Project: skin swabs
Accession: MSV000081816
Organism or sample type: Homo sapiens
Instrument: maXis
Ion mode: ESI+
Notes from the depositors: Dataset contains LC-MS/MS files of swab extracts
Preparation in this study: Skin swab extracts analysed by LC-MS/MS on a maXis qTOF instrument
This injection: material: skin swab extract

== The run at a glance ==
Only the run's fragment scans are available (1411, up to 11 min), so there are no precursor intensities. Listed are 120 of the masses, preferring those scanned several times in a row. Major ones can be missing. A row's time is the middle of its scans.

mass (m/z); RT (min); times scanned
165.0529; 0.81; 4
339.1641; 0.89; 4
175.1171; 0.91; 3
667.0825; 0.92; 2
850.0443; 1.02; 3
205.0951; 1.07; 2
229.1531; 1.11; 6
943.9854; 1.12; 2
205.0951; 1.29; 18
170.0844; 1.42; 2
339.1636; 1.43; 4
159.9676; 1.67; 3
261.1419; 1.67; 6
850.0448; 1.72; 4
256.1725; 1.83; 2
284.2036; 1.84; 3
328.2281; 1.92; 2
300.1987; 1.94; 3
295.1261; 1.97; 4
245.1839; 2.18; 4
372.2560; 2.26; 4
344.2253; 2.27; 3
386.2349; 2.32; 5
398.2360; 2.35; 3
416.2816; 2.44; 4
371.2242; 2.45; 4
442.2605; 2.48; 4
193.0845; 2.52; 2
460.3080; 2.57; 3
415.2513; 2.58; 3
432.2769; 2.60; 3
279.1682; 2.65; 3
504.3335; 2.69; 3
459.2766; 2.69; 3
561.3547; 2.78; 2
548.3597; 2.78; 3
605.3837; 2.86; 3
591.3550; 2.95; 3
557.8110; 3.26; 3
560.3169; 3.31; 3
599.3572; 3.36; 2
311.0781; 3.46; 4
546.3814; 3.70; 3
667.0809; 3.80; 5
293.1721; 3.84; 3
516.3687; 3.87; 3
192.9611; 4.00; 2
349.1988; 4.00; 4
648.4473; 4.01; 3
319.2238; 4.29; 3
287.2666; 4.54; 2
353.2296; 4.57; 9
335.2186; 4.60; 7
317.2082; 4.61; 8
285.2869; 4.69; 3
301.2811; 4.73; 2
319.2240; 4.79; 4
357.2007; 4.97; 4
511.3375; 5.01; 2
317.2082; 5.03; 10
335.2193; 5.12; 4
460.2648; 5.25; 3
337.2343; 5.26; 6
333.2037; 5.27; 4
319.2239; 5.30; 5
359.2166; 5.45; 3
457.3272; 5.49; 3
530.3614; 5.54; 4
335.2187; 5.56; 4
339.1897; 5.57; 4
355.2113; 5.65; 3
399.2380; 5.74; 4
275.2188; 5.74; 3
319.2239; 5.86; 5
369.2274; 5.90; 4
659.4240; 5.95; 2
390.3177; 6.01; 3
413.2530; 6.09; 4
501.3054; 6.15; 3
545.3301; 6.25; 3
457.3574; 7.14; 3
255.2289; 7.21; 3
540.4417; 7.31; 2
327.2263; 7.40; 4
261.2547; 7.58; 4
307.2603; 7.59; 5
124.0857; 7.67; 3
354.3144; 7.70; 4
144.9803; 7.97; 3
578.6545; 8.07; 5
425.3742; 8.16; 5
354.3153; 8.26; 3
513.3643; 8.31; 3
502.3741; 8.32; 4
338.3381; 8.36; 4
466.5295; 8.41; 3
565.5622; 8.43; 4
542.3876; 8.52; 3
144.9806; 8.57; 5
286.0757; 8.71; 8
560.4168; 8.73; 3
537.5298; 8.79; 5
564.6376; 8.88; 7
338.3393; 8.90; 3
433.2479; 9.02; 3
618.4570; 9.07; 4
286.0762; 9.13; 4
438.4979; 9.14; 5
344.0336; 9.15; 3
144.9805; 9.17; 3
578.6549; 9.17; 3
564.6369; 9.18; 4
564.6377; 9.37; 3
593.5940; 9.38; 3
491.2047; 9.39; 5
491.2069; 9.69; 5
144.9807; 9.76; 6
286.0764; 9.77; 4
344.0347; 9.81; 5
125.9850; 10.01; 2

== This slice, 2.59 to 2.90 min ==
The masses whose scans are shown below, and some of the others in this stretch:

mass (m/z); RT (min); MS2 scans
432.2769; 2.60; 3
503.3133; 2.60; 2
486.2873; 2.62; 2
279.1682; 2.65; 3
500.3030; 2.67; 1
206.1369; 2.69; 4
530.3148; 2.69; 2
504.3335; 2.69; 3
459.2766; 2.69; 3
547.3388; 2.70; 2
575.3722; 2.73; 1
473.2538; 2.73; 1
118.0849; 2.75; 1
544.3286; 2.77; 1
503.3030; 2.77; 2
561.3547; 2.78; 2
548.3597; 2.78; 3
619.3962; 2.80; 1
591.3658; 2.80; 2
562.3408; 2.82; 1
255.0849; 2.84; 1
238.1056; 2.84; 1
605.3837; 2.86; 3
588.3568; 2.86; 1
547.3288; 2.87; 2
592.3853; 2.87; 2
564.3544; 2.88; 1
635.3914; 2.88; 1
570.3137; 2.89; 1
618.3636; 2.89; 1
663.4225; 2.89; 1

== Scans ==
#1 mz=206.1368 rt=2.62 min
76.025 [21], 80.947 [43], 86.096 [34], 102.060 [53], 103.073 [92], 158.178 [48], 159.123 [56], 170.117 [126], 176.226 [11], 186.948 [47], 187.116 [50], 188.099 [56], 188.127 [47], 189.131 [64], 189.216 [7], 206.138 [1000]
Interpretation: The ion is C9H20NO4+. A better scan would help confirm this.

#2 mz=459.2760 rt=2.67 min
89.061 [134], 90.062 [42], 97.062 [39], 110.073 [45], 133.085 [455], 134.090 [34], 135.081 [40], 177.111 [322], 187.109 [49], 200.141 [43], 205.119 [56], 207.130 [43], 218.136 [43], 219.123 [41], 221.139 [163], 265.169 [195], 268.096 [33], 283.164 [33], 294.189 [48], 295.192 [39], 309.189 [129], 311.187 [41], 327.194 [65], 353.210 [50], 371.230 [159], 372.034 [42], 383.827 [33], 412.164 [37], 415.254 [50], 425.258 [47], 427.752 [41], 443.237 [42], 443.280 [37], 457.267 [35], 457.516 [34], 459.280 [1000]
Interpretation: Likely decaethylene glycol, OCCOCCOCCOCCOCCOCCOCCOCCOCCOCCO (C20H42O11, [M+H]+). Confidence 0.83.
Possible structures for C20H42O11 [M+H]+ (probability):
- decaethylene glycol, OCCOCCOCCOCCOCCOCCOCCOCCOCCOCCO 0.83
- something else 0.17
Annotated peaks:
- 459.280 precursor
- 415.254 C18H39O10+ (C2H4O lost)
- 371.230 C16H35O9+ (C4H8O2 lost)
- 311.187 C17H27O5+
- 309.189 C14H29O7+
- 295.192 C17H27O4+
- 221.139 C10H21O5+
- 219.123 C10H19O5+
- 177.111 C8H17O4+
- 135.081 C9H11O+
- 133.085 C6H13O3+
- 89.061 C4H9O2+

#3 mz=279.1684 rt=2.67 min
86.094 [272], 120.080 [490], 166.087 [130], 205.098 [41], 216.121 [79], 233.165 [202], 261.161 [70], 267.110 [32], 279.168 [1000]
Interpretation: Likely H-Ile-Phe, CCC(C)C(N)C(=O)NC(Cc1ccccc1)C(=O)O or a close isomer (C15H22N2O3, [M+H]+). Confidence 0.71.
Possible structures for C15H22N2O3 [M+H]+ (probability):
- H-Ile-Phe, CCC(C)C(N)C(=O)NC(Cc1ccccc1)C(=O)O 0.34
- H-Leu-Phe-OH, CC(C)CC(N)C(=O)NC(Cc1ccccc1)C(=O)O 0.22
- something else 0.44
Annotated peaks:
- 279.168 precursor
- 261.161 C15H21N2O2+ (H2O lost)
- 233.165 C14H21N2O+ (CH2O2 lost)
- 205.098 C11H13N2O2+ (C4H10O lost)
- 166.087 C9H12NO2+
- 120.080 C8H10N+

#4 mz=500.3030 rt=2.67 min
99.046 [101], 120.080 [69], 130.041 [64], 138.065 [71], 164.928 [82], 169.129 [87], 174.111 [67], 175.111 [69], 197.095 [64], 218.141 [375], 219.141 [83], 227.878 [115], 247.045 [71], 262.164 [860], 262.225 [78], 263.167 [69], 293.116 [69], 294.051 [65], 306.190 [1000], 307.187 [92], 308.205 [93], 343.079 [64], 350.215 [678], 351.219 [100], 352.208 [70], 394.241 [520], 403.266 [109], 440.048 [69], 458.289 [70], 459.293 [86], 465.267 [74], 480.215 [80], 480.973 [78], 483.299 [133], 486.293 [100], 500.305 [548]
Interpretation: Tentative composition C22H46NO11+. This ion alone may not settle the call. Confidence 0.88.
Annotated peaks:
- 500.305 precursor
- 486.293 C21H44NO11+ (CH2 lost)
- 465.267 C22H41O10+ (H2O + NH3 lost)
- 403.266 C21H39O7+
- 394.241 C18H36NO8+
- 350.215 C16H32NO7+
- 308.205 C14H30NO6+
- 306.190 C14H28NO6+
- 262.164 C12H24NO5+
- 247.045 C9H11O8+
- 218.141 C10H20NO4+
- 197.095 C14H13O+
- 175.111 C12H15O+
- 174.111 C8H16NO3+
- 120.080 C8H10N+

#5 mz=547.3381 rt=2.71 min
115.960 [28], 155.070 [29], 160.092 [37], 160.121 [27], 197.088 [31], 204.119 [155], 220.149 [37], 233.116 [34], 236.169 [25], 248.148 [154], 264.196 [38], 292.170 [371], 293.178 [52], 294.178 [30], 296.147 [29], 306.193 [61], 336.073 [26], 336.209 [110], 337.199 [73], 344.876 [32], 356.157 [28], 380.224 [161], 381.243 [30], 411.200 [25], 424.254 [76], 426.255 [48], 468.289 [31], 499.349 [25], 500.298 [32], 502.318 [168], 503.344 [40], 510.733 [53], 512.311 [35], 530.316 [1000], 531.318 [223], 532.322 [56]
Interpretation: Tentative composition C24H51O13+. A better scan would help confirm this. Some main peaks are unassigned, so the spectrum may be mixed.

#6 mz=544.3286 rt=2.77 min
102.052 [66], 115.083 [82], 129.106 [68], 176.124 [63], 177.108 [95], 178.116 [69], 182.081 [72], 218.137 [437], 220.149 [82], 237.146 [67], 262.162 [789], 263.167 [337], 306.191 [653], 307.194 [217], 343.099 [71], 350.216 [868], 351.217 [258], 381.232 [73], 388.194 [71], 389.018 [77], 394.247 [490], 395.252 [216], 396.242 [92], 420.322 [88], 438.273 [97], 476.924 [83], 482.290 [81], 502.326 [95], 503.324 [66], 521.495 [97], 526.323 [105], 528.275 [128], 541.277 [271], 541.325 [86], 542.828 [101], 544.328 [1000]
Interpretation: Tentative composition C24H50NO12+. This ion alone may not settle the call. Confidence 0.82.
Annotated peaks:
- 544.328 precursor
- 526.323 C24H48NO11+ (H2O lost)
- 502.326 C22H48NO11+ (C2H2O lost)
- 482.290 C22H44NO10+ (C2H6O2 lost)
- 438.273 C20H40NO9+
- 396.242 C21H34NO6+
- 394.247 C18H36NO8+
- 350.216 C16H32NO7+
- 306.191 C14H28NO6+
- 262.162 C12H24NO5+
- 237.146 C14H21O3+
- 218.137 C10H20NO4+
- 182.081 C9H12NO3+

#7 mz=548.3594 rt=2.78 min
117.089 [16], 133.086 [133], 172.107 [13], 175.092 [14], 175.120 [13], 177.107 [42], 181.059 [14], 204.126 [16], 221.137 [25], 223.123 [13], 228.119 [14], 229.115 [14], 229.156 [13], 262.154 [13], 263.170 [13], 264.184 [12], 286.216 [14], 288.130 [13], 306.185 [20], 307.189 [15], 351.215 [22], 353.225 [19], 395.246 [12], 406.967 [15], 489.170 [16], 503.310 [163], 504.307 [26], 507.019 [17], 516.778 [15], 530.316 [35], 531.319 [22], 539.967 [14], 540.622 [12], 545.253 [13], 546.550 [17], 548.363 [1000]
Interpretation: Tentative composition C24H54NO12+. A better scan would help confirm this. Confidence 0.74.
Possible structures for C24H50O12 [M+NH4]+ (probability):
- CCOCCOCCOCCOCCOCCOCCOCCOCCOCCOCCOCCO (in silico) 0.10
- something else 0.90
Annotated peaks:
- 548.363 precursor
- 503.310 C22H47O12+ (C2H7N lost)
- 288.130 C9H22NO9+
- 286.216 C19H28NO+
- 229.156 C16H21O+
- 221.137 C10H21O5+
- 133.086 C6H13O3+

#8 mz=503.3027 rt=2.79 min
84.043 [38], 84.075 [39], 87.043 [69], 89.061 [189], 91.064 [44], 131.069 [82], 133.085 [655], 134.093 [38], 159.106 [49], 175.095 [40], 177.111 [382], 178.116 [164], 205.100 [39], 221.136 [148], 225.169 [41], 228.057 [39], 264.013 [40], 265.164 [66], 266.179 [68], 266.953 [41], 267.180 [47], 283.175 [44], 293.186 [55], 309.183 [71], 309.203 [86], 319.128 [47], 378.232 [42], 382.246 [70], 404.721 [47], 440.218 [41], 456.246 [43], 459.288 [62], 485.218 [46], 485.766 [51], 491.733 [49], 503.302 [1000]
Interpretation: Likely undecaethylene glycol, OCCOCCOCCOCCOCCOCCOCCOCCOCCOCCOCCO (C22H46O12, [M+H]+). Confidence 0.83.
Possible structures for C22H46O12 [M+H]+ (probability):
- undecaethylene glycol, OCCOCCOCCOCCOCCOCCOCCOCCOCCOCCOCCO 0.83
- something else 0.17
Annotated peaks:
- 503.302 precursor
- 283.175 C12H27O7+
- 267.180 C12H27O6+
- 265.164 C12H25O6+
- 221.136 C10H21O5+
- 205.100 C16H13+
- 177.111 C8H17O4+
- 175.095 C8H15O4+
- 133.085 C6H13O3+
- 131.069 C6H11O3+
- 89.061 C4H9O2+
- 87.043 C4H7O2+

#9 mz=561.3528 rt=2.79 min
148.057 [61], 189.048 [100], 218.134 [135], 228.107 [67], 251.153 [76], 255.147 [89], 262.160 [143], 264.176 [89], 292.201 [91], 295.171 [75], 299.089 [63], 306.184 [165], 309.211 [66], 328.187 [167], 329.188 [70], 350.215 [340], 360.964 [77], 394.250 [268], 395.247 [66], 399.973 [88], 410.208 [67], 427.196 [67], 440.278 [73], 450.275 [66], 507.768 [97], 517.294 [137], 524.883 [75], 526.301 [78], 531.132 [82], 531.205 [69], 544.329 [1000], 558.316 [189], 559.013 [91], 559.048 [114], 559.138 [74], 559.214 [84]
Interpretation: Tentative composition C24H53N2O12+. A better scan would help confirm this. Confidence 0.68.
Annotated peaks:
- 544.329 C24H50NO12+ (NH3 lost)
- 517.294 C21H45N2O12+ (C3H8 lost)
- 306.184 C21H24NO+
- 295.171 C20H23O2+
- 264.176 C19H22N+
- 262.160 C19H20N+
- 251.153 C17H19N2+
- 228.107 C7H18NO7+
- 189.048 C6H9N2O5+

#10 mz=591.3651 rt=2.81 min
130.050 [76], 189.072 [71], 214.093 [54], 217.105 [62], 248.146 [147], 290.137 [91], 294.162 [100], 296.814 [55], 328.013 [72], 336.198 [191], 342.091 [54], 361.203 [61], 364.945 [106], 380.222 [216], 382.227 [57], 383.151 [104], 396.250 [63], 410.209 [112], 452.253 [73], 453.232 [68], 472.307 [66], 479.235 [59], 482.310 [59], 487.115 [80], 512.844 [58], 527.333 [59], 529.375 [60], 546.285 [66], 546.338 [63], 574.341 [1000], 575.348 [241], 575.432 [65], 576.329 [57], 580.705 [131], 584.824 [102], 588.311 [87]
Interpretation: Tentative composition C26H55O14+. A better scan would help confirm this.

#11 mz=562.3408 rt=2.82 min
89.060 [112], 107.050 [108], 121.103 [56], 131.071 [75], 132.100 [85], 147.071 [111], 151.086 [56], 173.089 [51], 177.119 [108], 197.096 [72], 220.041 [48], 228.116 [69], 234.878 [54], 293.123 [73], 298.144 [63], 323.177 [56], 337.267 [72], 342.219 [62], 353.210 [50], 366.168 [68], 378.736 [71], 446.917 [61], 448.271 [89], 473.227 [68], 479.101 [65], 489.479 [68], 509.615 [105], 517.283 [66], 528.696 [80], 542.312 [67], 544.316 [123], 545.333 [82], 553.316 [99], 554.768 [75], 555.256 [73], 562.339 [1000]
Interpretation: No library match. Formula: undetermined. Mass differences fit C2H7N to 517.283. Small ions: 89.060 C4H9O2+. Possible markers: 89.060 (polyethylene glycol unit).

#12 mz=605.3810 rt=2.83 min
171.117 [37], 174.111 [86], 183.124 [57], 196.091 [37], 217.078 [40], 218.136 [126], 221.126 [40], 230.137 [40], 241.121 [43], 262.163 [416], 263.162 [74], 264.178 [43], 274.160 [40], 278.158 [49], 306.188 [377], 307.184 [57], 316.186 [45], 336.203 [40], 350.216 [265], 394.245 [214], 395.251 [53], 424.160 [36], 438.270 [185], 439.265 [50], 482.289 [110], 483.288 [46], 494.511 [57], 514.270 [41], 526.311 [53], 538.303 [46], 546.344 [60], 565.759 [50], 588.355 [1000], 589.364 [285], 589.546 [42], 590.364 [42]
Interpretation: Tentative composition C26H57N2O13+. This ion alone may not settle the call. Confidence 0.68.
Annotated peaks:
- 588.355 C26H54NO13+ (NH3 lost)
- 546.344 C24H52NO12+ (C2H5NO lost)
- 307.184 C13H27N2O6+
- 278.158 C12H24NO6+
- 274.160 C20H20N+
- 264.178 C12H26NO5+
- 262.163 C12H24NO5+
- 241.121 C16H17O2+
- 174.111 C8H16NO3+

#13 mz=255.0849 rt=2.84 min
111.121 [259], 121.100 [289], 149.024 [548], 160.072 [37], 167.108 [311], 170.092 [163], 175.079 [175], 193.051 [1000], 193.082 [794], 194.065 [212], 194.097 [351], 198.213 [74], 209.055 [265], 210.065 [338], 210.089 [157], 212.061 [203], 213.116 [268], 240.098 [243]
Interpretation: The ion is C12H15O6+. A better scan would help confirm this.

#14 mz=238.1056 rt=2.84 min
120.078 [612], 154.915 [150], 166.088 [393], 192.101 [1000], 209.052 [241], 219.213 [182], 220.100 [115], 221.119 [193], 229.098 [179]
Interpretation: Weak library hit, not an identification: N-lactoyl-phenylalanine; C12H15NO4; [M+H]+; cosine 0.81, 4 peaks. Ranked ion formulas (unconfirmed): C12H16NO4+ 0.65. Top candidate: [M+H]+ of C12H15NO4. If C12H16NO4+: assigned ions: 192.101 C11H14NO2+, 166.088 C9H12NO2+. Mass differences fit CH2O2 to 192.101.

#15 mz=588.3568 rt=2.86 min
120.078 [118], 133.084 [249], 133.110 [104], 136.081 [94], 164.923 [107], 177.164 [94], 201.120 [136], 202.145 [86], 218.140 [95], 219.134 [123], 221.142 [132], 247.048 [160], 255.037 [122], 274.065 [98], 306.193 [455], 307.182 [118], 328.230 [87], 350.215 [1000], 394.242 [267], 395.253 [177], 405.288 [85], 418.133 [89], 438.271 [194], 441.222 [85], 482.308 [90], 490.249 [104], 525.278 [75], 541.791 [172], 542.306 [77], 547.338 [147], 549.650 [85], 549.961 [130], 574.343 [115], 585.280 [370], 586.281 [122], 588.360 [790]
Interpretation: Tentative composition C26H54NO13+. This ion alone may not settle the call. Confidence 0.68.
Annotated peaks:
- 588.360 precursor
- 574.343 C25H52NO13+ (CH2 lost)
- 547.338 C24H51O13+ (C2H3N lost)
- 490.249 C19H40NO13+ (C7H14 lost)
- 438.271 C20H40NO9+
- 394.242 C18H36NO8+
- 350.215 C16H32NO7+
- 306.193 C14H28NO6+
- 218.140 C10H20NO4+
- 202.145 C10H20NO3+
- 177.164 C13H21+
- 133.084 C6H13O3+

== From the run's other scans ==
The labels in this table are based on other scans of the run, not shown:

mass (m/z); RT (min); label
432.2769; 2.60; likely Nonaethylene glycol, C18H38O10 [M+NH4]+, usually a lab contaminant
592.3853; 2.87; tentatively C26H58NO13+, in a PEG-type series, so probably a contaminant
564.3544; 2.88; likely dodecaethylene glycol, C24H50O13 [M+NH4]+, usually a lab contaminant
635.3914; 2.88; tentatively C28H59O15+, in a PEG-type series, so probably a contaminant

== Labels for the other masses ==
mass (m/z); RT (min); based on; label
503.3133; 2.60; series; probably a PEG-type polymer or detergent, in a series with steps of C2H4O
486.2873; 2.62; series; probably a PEG-type polymer or detergent, in a series with steps of C2H4O
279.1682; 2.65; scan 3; likely H-Ile-Phe or an isomer, C15H22N2O3 [M+H]+
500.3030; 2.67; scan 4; tentatively C22H46NO11+, in a PEG-type series, so probably a contaminant
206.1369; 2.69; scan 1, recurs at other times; probably C9H20NO4+ (perhaps background, or a peak's tail)
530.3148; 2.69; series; probably a PEG-type polymer or detergent, in a series with steps of C2H4O
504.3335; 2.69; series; probably a PEG-type polymer or detergent, in a series with steps of C2H4O
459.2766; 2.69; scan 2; likely decaethylene glycol, C20H42O11 [M+H]+, usually a lab contaminant
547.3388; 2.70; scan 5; tentatively C24H51O13+ (the spectrum may be mixed), in a PEG-type series, so probably a contaminant
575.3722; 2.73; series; probably a PEG-type polymer or detergent, in a series with steps of C2H4O
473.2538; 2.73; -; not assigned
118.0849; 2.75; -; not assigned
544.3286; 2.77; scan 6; tentatively C24H50NO12+, in a PEG-type series, so probably a contaminant
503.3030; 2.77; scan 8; likely undecaethylene glycol, C22H46O12 [M+H]+, usually a lab contaminant
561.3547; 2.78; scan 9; tentatively C24H53N2O12+
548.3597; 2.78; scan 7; tentatively C24H54NO12+, in a PEG-type series, so probably a contaminant
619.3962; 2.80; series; probably a PEG-type polymer or detergent, in a series with steps of C2H4O
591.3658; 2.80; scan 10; tentatively C26H55O14+, in a PEG-type series, so probably a contaminant
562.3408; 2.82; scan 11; not assigned
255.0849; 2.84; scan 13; probably C12H15O6+
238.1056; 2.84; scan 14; not assigned
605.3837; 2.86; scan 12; tentatively C26H57N2O13+
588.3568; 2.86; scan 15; tentatively C26H54NO13+, in a PEG-type series, so probably a contaminant
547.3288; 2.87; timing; probably [M+H]+ of the molecule that gives 564.3544 (likely dodecaethylene glycol), usually a lab contaminant
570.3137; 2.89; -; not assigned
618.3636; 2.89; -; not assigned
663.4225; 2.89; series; probably a PEG-type polymer or detergent, in a series with steps of C2H4O

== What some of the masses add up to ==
- At 2.88 min, 2 masses probably come from one molecule, likely dodecaethylene glycol (C24H50O13), usually a lab contaminant: 564.3544 [M+NH4]+ and 547.3288 [M+H]+.